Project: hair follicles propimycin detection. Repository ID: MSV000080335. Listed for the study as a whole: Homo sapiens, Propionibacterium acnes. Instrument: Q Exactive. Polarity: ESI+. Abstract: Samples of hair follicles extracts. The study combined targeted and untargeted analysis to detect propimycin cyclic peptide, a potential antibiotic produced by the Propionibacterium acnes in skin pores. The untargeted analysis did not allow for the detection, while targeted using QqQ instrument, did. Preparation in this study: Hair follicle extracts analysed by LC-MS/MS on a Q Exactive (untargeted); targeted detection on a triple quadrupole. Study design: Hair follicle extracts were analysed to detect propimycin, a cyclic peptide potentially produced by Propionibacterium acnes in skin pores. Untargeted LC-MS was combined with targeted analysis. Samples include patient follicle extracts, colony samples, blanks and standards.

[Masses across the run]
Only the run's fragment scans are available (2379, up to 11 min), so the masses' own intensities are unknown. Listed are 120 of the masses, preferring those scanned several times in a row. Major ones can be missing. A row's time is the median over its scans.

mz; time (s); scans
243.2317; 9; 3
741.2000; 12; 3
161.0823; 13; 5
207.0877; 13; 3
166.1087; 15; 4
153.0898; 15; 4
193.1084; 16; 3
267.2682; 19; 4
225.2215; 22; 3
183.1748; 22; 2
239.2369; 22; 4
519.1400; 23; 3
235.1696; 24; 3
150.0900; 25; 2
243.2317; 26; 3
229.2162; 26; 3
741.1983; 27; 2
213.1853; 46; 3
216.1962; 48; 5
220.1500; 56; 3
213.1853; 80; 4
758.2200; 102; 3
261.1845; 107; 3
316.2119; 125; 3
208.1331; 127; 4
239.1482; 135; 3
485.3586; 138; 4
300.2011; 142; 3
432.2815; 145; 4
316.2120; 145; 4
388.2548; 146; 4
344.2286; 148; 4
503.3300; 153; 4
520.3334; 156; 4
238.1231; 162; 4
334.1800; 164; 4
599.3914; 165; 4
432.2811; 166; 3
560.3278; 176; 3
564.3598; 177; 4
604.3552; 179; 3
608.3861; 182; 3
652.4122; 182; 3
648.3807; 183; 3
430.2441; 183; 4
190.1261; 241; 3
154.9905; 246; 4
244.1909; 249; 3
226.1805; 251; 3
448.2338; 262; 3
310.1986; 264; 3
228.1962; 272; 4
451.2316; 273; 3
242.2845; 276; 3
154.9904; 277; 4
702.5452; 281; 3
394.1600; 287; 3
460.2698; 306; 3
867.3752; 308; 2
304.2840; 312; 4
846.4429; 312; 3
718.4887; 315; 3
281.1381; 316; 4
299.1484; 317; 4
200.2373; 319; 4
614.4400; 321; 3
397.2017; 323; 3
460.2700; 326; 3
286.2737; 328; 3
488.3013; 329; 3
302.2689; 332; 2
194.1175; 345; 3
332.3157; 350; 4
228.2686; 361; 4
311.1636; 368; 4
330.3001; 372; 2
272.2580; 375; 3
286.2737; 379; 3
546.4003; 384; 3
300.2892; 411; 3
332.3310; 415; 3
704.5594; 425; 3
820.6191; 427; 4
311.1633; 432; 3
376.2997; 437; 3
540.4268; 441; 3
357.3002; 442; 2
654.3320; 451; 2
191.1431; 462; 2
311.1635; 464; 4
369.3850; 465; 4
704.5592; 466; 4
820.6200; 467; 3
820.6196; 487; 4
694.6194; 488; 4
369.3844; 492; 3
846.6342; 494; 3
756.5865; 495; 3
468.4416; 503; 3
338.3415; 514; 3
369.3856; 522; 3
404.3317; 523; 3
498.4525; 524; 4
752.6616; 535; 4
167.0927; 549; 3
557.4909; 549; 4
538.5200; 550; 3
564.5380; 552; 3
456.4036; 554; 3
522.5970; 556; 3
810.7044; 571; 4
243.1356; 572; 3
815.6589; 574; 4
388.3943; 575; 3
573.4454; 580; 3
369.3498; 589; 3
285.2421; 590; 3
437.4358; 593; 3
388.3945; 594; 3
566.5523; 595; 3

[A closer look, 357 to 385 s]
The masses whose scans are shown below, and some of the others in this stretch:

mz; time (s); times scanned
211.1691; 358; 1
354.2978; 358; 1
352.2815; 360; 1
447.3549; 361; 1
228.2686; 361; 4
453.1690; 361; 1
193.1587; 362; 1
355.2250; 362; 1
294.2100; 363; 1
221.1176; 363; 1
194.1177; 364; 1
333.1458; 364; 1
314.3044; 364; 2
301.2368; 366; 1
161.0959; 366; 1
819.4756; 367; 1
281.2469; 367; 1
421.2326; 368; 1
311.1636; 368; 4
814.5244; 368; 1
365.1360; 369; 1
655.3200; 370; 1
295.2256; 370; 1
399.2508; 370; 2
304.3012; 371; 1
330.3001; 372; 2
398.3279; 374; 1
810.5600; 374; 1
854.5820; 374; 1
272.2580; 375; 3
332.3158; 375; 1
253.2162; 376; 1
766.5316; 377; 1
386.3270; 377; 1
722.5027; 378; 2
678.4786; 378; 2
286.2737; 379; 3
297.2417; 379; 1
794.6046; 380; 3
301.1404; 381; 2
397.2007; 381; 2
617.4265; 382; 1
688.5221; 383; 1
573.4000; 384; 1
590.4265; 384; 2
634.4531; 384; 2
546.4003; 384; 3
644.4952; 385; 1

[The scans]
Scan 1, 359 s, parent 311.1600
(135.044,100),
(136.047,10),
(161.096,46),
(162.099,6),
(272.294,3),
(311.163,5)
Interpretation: Tentative formulas, best first: C15H23N2O5+ 0.54. Top candidate: [M+H]+ of C15H22N2O5. If C15H23N2O5+: fragments: 161.096 C11H13O+, 135.044 C8H7O2+.

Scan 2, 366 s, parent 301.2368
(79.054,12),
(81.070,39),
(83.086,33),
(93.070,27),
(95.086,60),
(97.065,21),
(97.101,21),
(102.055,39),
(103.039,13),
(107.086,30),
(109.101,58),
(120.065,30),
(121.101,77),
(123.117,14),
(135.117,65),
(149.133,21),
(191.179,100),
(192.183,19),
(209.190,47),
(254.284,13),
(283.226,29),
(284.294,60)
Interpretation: A weak lead: MG 14:1, C17H32O4, [M+H]+.
Assigned peaks: 283.226 C17H31O3+; 209.190 C14H25O+; 191.179 C14H23+; 149.133 C11H17+; 135.117 C10H15+; 123.117 C9H15+; 121.101 C9H13+; 109.101 C8H13+; 107.086 C8H11+; 103.039 C4H7O3+; 97.101 C7H13+; 97.065 C6H9O+; 95.086 C7H11+; 93.070 C7H9+; 83.086 C6H11+; 81.070 C6H9+; 79.054 C6H7+

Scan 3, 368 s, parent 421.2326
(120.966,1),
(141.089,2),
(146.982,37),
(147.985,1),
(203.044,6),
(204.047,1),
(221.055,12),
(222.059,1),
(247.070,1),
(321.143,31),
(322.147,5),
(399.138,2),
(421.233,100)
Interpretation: Composition C18H39NaO7P+; not identified further. Likely class: Organic phosphoric acids and derivatives.
Assigned peaks: 421.233 C18H39NaO7P+ (precursor); 321.143 C12H27NaO6P+; 221.055 C6H15NaO5P+; 203.044 C6H13NaO4P+; 146.982 C2H5NaO4P+; 141.089 C6H14NaO2+

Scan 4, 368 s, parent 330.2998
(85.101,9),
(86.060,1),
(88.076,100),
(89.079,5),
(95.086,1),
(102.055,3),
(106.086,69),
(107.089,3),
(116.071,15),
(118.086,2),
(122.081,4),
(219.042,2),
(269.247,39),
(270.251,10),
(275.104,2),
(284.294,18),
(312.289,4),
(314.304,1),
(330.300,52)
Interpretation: Tentatively N,N-bis(2-hydroxyethyl)pentadecanamide, CCCCCCCCCCCCCCC(=O)N(CCO)CCO or a related isomer (C19H39NO3, [M+H]+).
Assigned peaks: 330.300 C19H40NO3+ (precursor); 284.294 C18H38NO+; 269.247 C17H33O2+; 122.081 C4H12NO3+; 116.071 C5H10NO2+; 106.086 C4H12NO2+; 88.076 C4H10NO+; 85.101 C6H13+

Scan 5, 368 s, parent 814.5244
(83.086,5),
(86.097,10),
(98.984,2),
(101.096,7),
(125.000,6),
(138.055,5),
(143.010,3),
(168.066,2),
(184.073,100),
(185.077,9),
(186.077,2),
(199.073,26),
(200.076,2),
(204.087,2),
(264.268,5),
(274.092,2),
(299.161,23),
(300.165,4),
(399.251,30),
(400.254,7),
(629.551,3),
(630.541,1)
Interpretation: Likely Tri(butoxyethyl)phosphate, CCCCOCCOP(=O)(OCCOCCCC)OCCOCCCC (C18H39O7P, [2M+NH4]+). This ion alone may not settle the call.
Assigned peaks: 299.161 C12H28O6P+ (*OP(=O)(OCCOCCCC)OCCOCCCC); 264.268 C18H34N+; 199.073 C6H16O5P+; 184.073 C5H15NO4P+; 138.055 C7H8NO2+; 125.000 C2H6O4P+; 101.096 C6H13O+ (*CCOCCCC); 86.097 C5H12N+; 83.086 C6H11+

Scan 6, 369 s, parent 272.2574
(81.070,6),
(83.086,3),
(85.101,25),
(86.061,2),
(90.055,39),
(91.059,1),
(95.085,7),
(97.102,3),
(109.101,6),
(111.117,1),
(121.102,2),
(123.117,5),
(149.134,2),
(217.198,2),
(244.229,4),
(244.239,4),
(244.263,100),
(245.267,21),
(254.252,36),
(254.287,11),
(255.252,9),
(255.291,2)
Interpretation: Neutral losses: CO to 244.263. Fragments with one fitting formula: 90.055 C3H8NO2+, 85.101 C6H13+.

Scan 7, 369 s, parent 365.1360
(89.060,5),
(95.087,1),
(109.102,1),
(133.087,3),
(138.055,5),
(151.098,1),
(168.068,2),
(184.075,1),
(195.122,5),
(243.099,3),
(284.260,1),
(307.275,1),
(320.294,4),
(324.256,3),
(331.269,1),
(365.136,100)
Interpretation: Tentative composition C20H22NaO5+. A better scan would help confirm this.

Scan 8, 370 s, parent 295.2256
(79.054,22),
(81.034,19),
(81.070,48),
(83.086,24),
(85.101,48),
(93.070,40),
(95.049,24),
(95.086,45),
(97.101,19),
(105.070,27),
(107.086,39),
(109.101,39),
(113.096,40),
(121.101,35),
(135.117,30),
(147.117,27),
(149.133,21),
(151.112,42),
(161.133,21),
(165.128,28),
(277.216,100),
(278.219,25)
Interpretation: Composition C18H31O3+; not identified further.
Assigned peaks: 277.216 C18H29O2+; 165.128 C11H17O+; 161.133 C12H17+; 151.112 C10H15O+; 149.133 C11H17+; 147.117 C11H15+; 135.117 C10H15+; 121.101 C9H13+; 113.096 C7H13O+; 109.101 C8H13+; 107.086 C8H11+; 105.070 C8H9+; 97.101 C7H13+; 95.086 C7H11+; 95.049 C6H7O+; 93.070 C7H9+; 85.101 C6H13+; 83.086 C6H11+; 81.070 C6H9+; 81.034 C5H5O+; 79.054 C6H7+

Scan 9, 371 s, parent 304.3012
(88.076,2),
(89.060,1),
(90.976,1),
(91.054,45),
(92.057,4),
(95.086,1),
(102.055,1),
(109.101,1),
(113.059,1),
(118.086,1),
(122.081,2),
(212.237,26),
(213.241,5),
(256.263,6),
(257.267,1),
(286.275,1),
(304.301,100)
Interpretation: Likely Benzododecinium, CCCCCCCCCCCC[N+](C)(C)Cc1ccccc1 or a close isomer (C21H38N, [M]+). A better scan would help confirm this.
Assigned peaks: 304.301 C21H38N+ (precursor); 212.237 C14H30N+; 91.054 C7H7+

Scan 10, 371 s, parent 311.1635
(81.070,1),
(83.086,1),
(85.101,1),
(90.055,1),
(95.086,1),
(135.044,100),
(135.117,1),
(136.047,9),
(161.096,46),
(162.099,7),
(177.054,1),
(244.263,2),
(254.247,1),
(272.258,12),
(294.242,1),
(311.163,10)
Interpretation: Likely Avobenzone, COc1ccc(C(=O)CC(=O)c2ccc(C(C)(C)C)cc2)cc1 (C20H22O3, [M+H]+).
Possible structures for C20H22O3 [M+H]+ (probability): Avobenzone, COc1ccc(C(=O)CC(=O)c2ccc(C(C)(C)C)cc2)cc1: 0.70; something else: 0.30
Assigned peaks: 311.163 C20H23O3+ (precursor); 161.096 C11H13O+ (*C(=O)c1ccc(C(C)(C)C)cc1); 135.044 C8H7O2+ methylenedioxybenzyl or methoxybenzoyl

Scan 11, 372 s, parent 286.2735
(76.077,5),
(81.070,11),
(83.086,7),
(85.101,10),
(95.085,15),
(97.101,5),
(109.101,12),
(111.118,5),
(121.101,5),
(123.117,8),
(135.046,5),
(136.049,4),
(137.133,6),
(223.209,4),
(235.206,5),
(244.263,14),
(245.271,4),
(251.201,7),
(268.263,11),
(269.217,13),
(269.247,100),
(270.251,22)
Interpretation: Likely Pentadecanoyl Ethanolamide, CCCCCCCCCCCCCCC(=O)NCCO or a close isomer (C17H35NO2, [M+H]+).
Possible structures for C17H35NO2 [M+H]+ (probability): Pentadecanoyl Ethanolamide, CCCCCCCCCCCCCCC(=O)NCCO: 0.10; something else: 0.90
Assigned peaks: 269.247 C17H33O2+; 268.263 C17H34NO+; 244.263 C15H34NO+; 137.133 C10H17+; 123.117 C9H15+; 121.101 C9H13+; 109.101 C8H13+; 97.101 C7H13+; 95.085 C7H11+; 85.101 C6H13+; 83.086 C6H11+; 81.070 C6H9+; 76.077 C3H10NO+

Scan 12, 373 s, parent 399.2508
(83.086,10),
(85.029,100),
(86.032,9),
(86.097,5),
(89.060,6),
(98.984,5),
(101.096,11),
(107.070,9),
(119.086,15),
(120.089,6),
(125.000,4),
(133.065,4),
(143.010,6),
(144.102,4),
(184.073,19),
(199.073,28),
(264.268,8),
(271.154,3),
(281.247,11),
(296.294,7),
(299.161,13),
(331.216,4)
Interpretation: Elutes with scan 5, and together they fit one molecule, C18H39O7P, as [2M+NH4]+ there and [M+H]+ here. Likely Tri(butoxyethyl)phosphate, CCCCOCCOP(=O)(OCCOCCCC)OCCOCCCC or a close isomer (C18H39O7P, [M+H]+).
Possible structures for C18H39O7P [M+H]+ (probability): Tri(butoxyethyl)phosphate, CCCCOCCOP(=O)(OCCOCCCC)OCCOCCCC: 0.46; something else: 0.54
Assigned peaks: 299.161 C12H28O6P+; 199.073 C6H16O5P+; 143.010 C2H8O5P+; 119.086 C9H11+; 107.070 C4H11O3+; 101.096 C6H13O+; 98.984 H4O4P+; 89.060 C4H9O2+; 85.029 C4H5O2+; 83.086 C6H11+

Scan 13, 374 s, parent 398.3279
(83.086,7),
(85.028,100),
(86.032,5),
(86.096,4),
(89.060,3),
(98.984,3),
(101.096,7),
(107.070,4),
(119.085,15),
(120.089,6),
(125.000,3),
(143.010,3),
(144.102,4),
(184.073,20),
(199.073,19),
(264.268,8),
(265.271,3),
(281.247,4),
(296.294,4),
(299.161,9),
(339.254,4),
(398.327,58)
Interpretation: Fragments are those of a acylcarnitine. Mass fits CAR 16:1, C23H43NO4, as [M+H]+.
Assigned peaks: 398.327 C23H44NO4+ (precursor); 339.254 C20H35O4+; 264.268 C18H34N+; 119.085 C9H11+; 107.070 C4H11O3+; 101.096 C6H13O+; 85.028 C4H5O2+; 83.086 C6H11+

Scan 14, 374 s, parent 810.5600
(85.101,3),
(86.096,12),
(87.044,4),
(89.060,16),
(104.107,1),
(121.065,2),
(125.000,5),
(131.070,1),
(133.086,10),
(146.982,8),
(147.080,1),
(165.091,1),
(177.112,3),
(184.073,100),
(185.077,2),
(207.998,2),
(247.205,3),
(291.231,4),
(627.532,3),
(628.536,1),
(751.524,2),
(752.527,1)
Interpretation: Fragments with one fitting formula: 89.060 C4H9O2+, 86.096 C5H12N+.

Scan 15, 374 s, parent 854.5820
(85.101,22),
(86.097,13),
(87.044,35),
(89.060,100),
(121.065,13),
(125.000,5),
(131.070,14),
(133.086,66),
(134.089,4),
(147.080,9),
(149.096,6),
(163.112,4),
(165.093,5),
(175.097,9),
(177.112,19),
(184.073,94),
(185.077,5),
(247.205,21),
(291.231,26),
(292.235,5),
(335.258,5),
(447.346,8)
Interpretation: Fragments with one fitting formula: 89.060 C4H9O2+, 87.044 C4H7O2+, 86.097 C5H12N+, 85.101 C6H13+.

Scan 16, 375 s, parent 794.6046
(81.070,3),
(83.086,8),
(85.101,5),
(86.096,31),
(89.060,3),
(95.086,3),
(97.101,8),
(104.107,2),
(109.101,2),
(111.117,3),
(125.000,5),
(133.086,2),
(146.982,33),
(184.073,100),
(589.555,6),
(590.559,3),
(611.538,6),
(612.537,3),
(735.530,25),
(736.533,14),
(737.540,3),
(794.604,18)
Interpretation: Tentative composition C44H86NNaO7P+. Likely class: Glycerophospholipids. A better scan would help confirm this.
Assigned peaks: 794.604 C44H86NNaO7P+ (precursor); 735.530 C41H77NaO7P+; 146.982 C2H5NaO4P+; 97.101 C7H13+; 86.096 C5H12N+; 85.101 C6H13+; 83.086 C6H11+

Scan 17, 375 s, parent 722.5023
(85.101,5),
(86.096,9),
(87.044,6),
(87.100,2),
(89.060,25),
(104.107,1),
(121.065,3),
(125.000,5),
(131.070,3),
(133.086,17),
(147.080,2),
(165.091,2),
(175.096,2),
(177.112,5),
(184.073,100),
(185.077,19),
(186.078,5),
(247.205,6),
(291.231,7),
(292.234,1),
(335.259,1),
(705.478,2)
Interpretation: Fragments with one fitting formula: 89.060 C4H9O2+, 87.044 C4H7O2+, 86.096 C5H12N+, 85.101 C6H13+.

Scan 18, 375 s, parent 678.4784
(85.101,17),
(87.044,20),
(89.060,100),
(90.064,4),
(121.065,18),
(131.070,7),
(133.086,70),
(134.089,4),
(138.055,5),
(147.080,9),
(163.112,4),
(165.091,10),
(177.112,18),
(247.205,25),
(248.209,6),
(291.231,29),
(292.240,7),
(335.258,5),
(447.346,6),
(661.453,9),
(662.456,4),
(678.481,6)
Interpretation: Tentatively CCCCCCCCCc1ccc(OCCOCCOCCOCCOCCOCCOCCOCCOCCOCCO)cc1 or a related isomer (C35H64O11, [M+NH4]+).
Possible structures for C35H64O11 [M+NH4]+ (probability): CCCCCCCCCc1ccc(OCCOCCOCCOCCOCCOCCOCCOCCOCCOCCO)cc1: 0.18; CCCCCCC(C)(C)c1ccc(OCCOCCOCCOCCOCCOCCOCCOCCOCCOCCO)cc1: 0.14; CC(C)CC(C)CC(C)c1ccc(OCCOCCOCCOCCOCCOCCOCCOCCOCCOCCO)cc1: 0.06; something else: 0.62
Assigned peaks: 678.481 C35H68NO11+ (precursor); 661.453 C35H65O11+; 335.258 C21H35O3+; 291.231 C19H31O2+; 247.205 C17H27O+; 177.112 C8H17O4+; 165.091 C10H13O2+; 163.112 C11H15O+; 147.080 C10H11O+; 133.086 C6H13O3+; 131.070 C6H11O3+; 121.065 C8H9O+; 89.060 C4H9O2+; 87.044 C4H7O2+; 85.101 C6H13+

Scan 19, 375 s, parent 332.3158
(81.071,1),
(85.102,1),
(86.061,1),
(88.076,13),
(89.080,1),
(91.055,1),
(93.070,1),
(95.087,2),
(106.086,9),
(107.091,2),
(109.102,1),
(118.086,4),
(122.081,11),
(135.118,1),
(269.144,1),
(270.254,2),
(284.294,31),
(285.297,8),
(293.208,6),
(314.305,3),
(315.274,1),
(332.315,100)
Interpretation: Likely formula C19H41NO3 ([M+H]+, ion C19H42NO3+).
Possible structures for C19H41NO3 [M+H]+ (probability): CCCCCCCCCCCCCCC[N+]([O-])(CCO)CCO (in silico): 0.20; something else: 0.80
Assigned peaks: 332.315 C19H42NO3+ (precursor); 314.305 C19H40NO2+; 284.294 C18H38NO+; 122.081 C4H12NO3+; 118.086 C5H12NO2+; 106.086 C4H12NO2+; 95.087 C7H11+; 88.076 C4H10NO+; 81.071 C6H9+

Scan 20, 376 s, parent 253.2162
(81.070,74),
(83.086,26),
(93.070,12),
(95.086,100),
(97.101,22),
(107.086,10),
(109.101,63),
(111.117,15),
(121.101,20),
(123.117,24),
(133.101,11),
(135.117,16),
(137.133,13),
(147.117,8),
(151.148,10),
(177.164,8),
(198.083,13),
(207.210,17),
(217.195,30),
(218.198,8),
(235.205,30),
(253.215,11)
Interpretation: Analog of FA 20:2; mass difference -56.0626, -C4H8. So [M+H]+ of C16H28O2. Likely change: C4H8 fewer (shorter chain). The formula is firmer than the structure.
Assigned peaks: 253.215 C16H29O2+ (precursor); 235.205 C16H27O+; 217.195 C16H25+; 177.164 C13H21+; 151.148 C11H19+; 137.133 C10H17+; 135.117 C10H15+; 133.101 C10H13+; 123.117 C9H15+; 121.101 C9H13+; 111.117 C8H15+; 109.101 C8H13+; 107.086 C8H11+; 97.101 C7H13+; 95.086 C7H11+; 93.070 C7H9+; 83.086 C6H11+; 81.070 C6H9+

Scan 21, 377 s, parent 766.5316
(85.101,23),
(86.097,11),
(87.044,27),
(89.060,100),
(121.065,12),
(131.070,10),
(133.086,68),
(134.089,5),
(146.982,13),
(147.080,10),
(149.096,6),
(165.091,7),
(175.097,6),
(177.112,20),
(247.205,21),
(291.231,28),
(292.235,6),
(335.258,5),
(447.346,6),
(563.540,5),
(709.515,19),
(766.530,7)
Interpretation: Tentatively CCCCCCCCCc1ccc(OCCOCCOCCOCCOCCOCCOCCOCCOCCOCCOCCOCCO)cc1 or a related isomer (C39H72O13, [M+NH4]+).
Possible structures for C39H72O13 [M+NH4]+ (probability): CCCCCCCCCc1ccc(OCCOCCOCCOCCOCCOCCOCCOCCOCCOCCOCCOCCO)cc1: 0.33; CCCCCCC(C)(C)c1ccc(OCCOCCOCCOCCOCCOCCOCCOCCOCCOCCOCCOCCO)cc1: 0.04; something else: 0.63
Assigned peaks: 766.530 C39H76NO13+ (precursor); 709.515 C37H73O12+; 563.540 C37H71O3+; 335.258 C21H35O3+; 291.231 C19H31O2+; 247.205 C17H27O+; 177.112 C8H17O4+; 175.097 C8H15O4+; 165.091 C10H13O2+; 149.096 C10H13O+; 147.080 C10H11O+; 133.086 C6H13O3+; 131.070 C6H11O3+; 121.065 C8H9O+; 89.060 C4H9O2+; 87.044 C4H7O2+; 85.101 C6H13+

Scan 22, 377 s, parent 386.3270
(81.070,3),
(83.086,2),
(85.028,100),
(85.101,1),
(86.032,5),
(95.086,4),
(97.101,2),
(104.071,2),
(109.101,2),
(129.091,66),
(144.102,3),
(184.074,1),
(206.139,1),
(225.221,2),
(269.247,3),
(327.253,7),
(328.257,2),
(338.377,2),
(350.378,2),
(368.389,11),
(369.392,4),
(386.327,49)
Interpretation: Level 3: CAR 15:0 | C22H43NO4 | [M+H]+.
Assigned peaks: 386.327 C22H44NO4+ (precursor); 327.253 C19H35O4+; 129.091 C7H13O2+; 95.086 C7H11+; 85.028 C4H5O2+

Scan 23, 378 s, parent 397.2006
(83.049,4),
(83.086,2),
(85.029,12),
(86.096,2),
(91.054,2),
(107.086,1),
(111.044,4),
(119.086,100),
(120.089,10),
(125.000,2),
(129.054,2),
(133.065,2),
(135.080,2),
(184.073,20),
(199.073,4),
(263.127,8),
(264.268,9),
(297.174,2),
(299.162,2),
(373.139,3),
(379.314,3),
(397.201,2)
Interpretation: Composition C24H29O5+; not identified further.
Possible structures for C24H30O6 [M+H-H2O]+ (probability): Dimethyldibenzylidene sorbitol, Cc1ccc(C2OC3COC(c4ccc(C)c(C)c4)OC3C(C(O)CO)O2)cc1C: 0.21; Cc1ccc(C)c(C2OC3COC(c4cc(C)ccc4C)OC3C(C(O)CO)O2)c1: 0.07; something else: 0.72
Assigned peaks: 397.201 C24H29O5+ (precursor); 263.127 C15H19O4+; 119.086 C9H11+; 85.029 C4H5O2+; 83.049 C5H7O+

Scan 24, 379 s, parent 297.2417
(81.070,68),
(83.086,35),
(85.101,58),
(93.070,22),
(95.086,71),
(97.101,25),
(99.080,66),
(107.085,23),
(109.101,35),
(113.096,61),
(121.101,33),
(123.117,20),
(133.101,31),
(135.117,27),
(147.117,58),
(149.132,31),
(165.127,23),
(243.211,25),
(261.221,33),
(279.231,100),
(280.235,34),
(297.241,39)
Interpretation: Composition C18H33O3+; not identified further.
Assigned peaks: 297.241 C18H33O3+ (precursor); 279.231 C18H31O2+; 261.221 C18H29O+; 243.211 C18H27+; 165.127 C11H17O+; 149.132 C11H17+; 147.117 C11H15+; 135.117 C10H15+; 133.101 C10H13+; 123.117 C9H15+; 121.101 C9H13+; 113.096 C7H13O+; 109.101 C8H13+; 107.085 C8H11+; 99.080 C6H11O+; 97.101 C7H13+; 95.086 C7H11+; 93.070 C7H9+; 85.101 C6H13+; 83.086 C6H11+; 81.070 C6H9+

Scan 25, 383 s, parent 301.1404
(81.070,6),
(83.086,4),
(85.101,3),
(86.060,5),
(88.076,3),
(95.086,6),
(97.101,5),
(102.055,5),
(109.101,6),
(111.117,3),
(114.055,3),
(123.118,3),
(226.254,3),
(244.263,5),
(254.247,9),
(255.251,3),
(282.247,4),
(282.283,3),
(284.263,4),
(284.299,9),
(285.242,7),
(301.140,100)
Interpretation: Tentative composition C16H22NaO4+. A better scan would help confirm this.

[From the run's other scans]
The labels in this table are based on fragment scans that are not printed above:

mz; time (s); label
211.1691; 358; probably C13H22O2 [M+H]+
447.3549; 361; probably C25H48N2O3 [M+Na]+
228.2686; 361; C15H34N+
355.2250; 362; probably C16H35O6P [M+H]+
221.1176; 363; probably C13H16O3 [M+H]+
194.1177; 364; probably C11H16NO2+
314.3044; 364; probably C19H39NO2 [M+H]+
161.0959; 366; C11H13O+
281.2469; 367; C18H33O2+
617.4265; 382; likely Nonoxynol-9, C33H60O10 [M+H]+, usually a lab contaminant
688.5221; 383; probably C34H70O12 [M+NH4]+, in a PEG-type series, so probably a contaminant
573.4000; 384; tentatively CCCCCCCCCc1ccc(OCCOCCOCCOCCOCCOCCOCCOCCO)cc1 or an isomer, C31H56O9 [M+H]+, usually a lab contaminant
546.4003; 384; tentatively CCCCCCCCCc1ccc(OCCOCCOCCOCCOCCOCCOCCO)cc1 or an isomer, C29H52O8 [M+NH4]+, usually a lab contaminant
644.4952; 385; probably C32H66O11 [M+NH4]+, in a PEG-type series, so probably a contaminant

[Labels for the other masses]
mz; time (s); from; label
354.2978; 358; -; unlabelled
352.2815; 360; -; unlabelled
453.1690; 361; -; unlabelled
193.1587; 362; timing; probably [M+H-H2O]+ of the molecule that gives 211.1691 (C13H22O2)
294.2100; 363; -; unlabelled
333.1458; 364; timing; probably [M+Na]+ of the molecule that gives 311.1636 (likely Avobenzone)
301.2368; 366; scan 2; tentatively MG 14:1, C17H32O4 [M+H]+
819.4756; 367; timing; probably [2M+Na]+ of the molecule that gives 399.2508 (likely Tri(butoxyethyl)phosphate or an isomer), usually a lab contaminant
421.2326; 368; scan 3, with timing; probably [M+Na]+ of the molecule that gives 399.2508 (likely Tri(butoxyethyl)phosphate or an isomer), usually a lab contaminant
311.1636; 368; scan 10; likely Avobenzone, C20H22O3 [M+H]+
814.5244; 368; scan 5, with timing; probably [2M+NH4]+ of the molecule that gives 399.2508 (likely Tri(butoxyethyl)phosphate or an isomer), usually a lab contaminant
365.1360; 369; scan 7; tentatively C20H22NaO5+
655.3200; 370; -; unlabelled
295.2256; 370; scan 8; C18H31O3+
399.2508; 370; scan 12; likely Tri(butoxyethyl)phosphate or an isomer, C18H39O7P [M+H]+, usually a lab contaminant
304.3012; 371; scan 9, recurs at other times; likely Benzododecinium or an isomer, C21H38N [M]+, usually a lab contaminant (perhaps background, or a peak's tail)
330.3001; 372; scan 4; tentatively N,N-bis(2-hydroxyethyl)pentadecanamide or an isomer, C19H39NO3 [M+H]+, usually a lab contaminant
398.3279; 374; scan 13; CAR 16:1, C23H43NO4 [M+H]+
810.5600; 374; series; likely an ethoxylated polymer, in a series 44.026 Da apart in neutral mass
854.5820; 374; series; likely an ethoxylated polymer, in a series 44.026 Da apart in neutral mass
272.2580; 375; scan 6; unlabelled
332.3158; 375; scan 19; probably C19H41NO3 [M+H]+
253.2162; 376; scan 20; probably C16H28O2 [M+H]+
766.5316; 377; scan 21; tentatively CCCCCCCCCc1ccc(OCCOCCOCCOCCOCCOCCOCCOCCOCCOCCOCCOCCO)cc1 or an isomer, C39H72O13 [M+NH4]+, usually a lab contaminant
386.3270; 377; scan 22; CAR 15:0, C22H43NO4 [M+H]+
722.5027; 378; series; likely an ethoxylated polymer, in a series 44.026 Da apart in neutral mass
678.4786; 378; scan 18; tentatively CCCCCCCCCc1ccc(OCCOCCOCCOCCOCCOCCOCCOCCOCCOCCO)cc1 or an isomer, C35H64O11 [M+NH4]+, usually a lab contaminant
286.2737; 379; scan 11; likely Pentadecanoyl Ethanolamide or an isomer, C17H35NO2 [M+H]+
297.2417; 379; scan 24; C18H33O3+
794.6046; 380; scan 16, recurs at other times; tentatively C44H86NNaO7P+ (perhaps background, or a peak's tail)
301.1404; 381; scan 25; tentatively C16H22NaO4+
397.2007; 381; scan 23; C24H29O5+
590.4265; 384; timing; probably [M+NH4]+ of the molecule that gives 573.4000 (tentatively CCCCCCCCCc1ccc(OCCOCCOCCOCCOCCOCCOCCOCCO)cc1 or an isomer), usually a lab contaminant
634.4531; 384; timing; probably [M+NH4]+ of the molecule that gives 617.4265 (likely Nonoxynol-9), usually a lab contaminant

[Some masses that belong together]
- At 358 s, 2 masses probably come from one molecule, C13H22O2: 211.1691 [M+H]+ and 193.1587 [M+H-H2O]+.
- At 368 s, 2 masses probably come from one molecule, likely Avobenzone (C20H22O3): 311.1636 [M+H]+ and 333.1458 [M+Na]+.
- At 370 s, 4 masses probably come from one molecule, likely Tri(butoxyethyl)phosphate or an isomer (C18H39O7P), usually a lab contaminant: 399.2508 [M+H]+, 421.2326 [M+Na]+, 819.4756 [2M+Na]+ and 814.5244 [2M+NH4]+.
- At 382 s, 2 masses probably come from one molecule, likely Nonoxynol-9 (C33H60O10), usually a lab contaminant: 617.4265 [M+H]+ and 634.4531 [M+NH4]+.
- At 384 s, 2 masses probably come from one molecule, tentatively CCCCCCCCCc1ccc(OCCOCCOCCOCCOCCOCCOCCOCCO)cc1 or an isomer (C31H56O9), usually a lab contaminant: 573.4000 [M+H]+ and 590.4265 [M+NH4]+.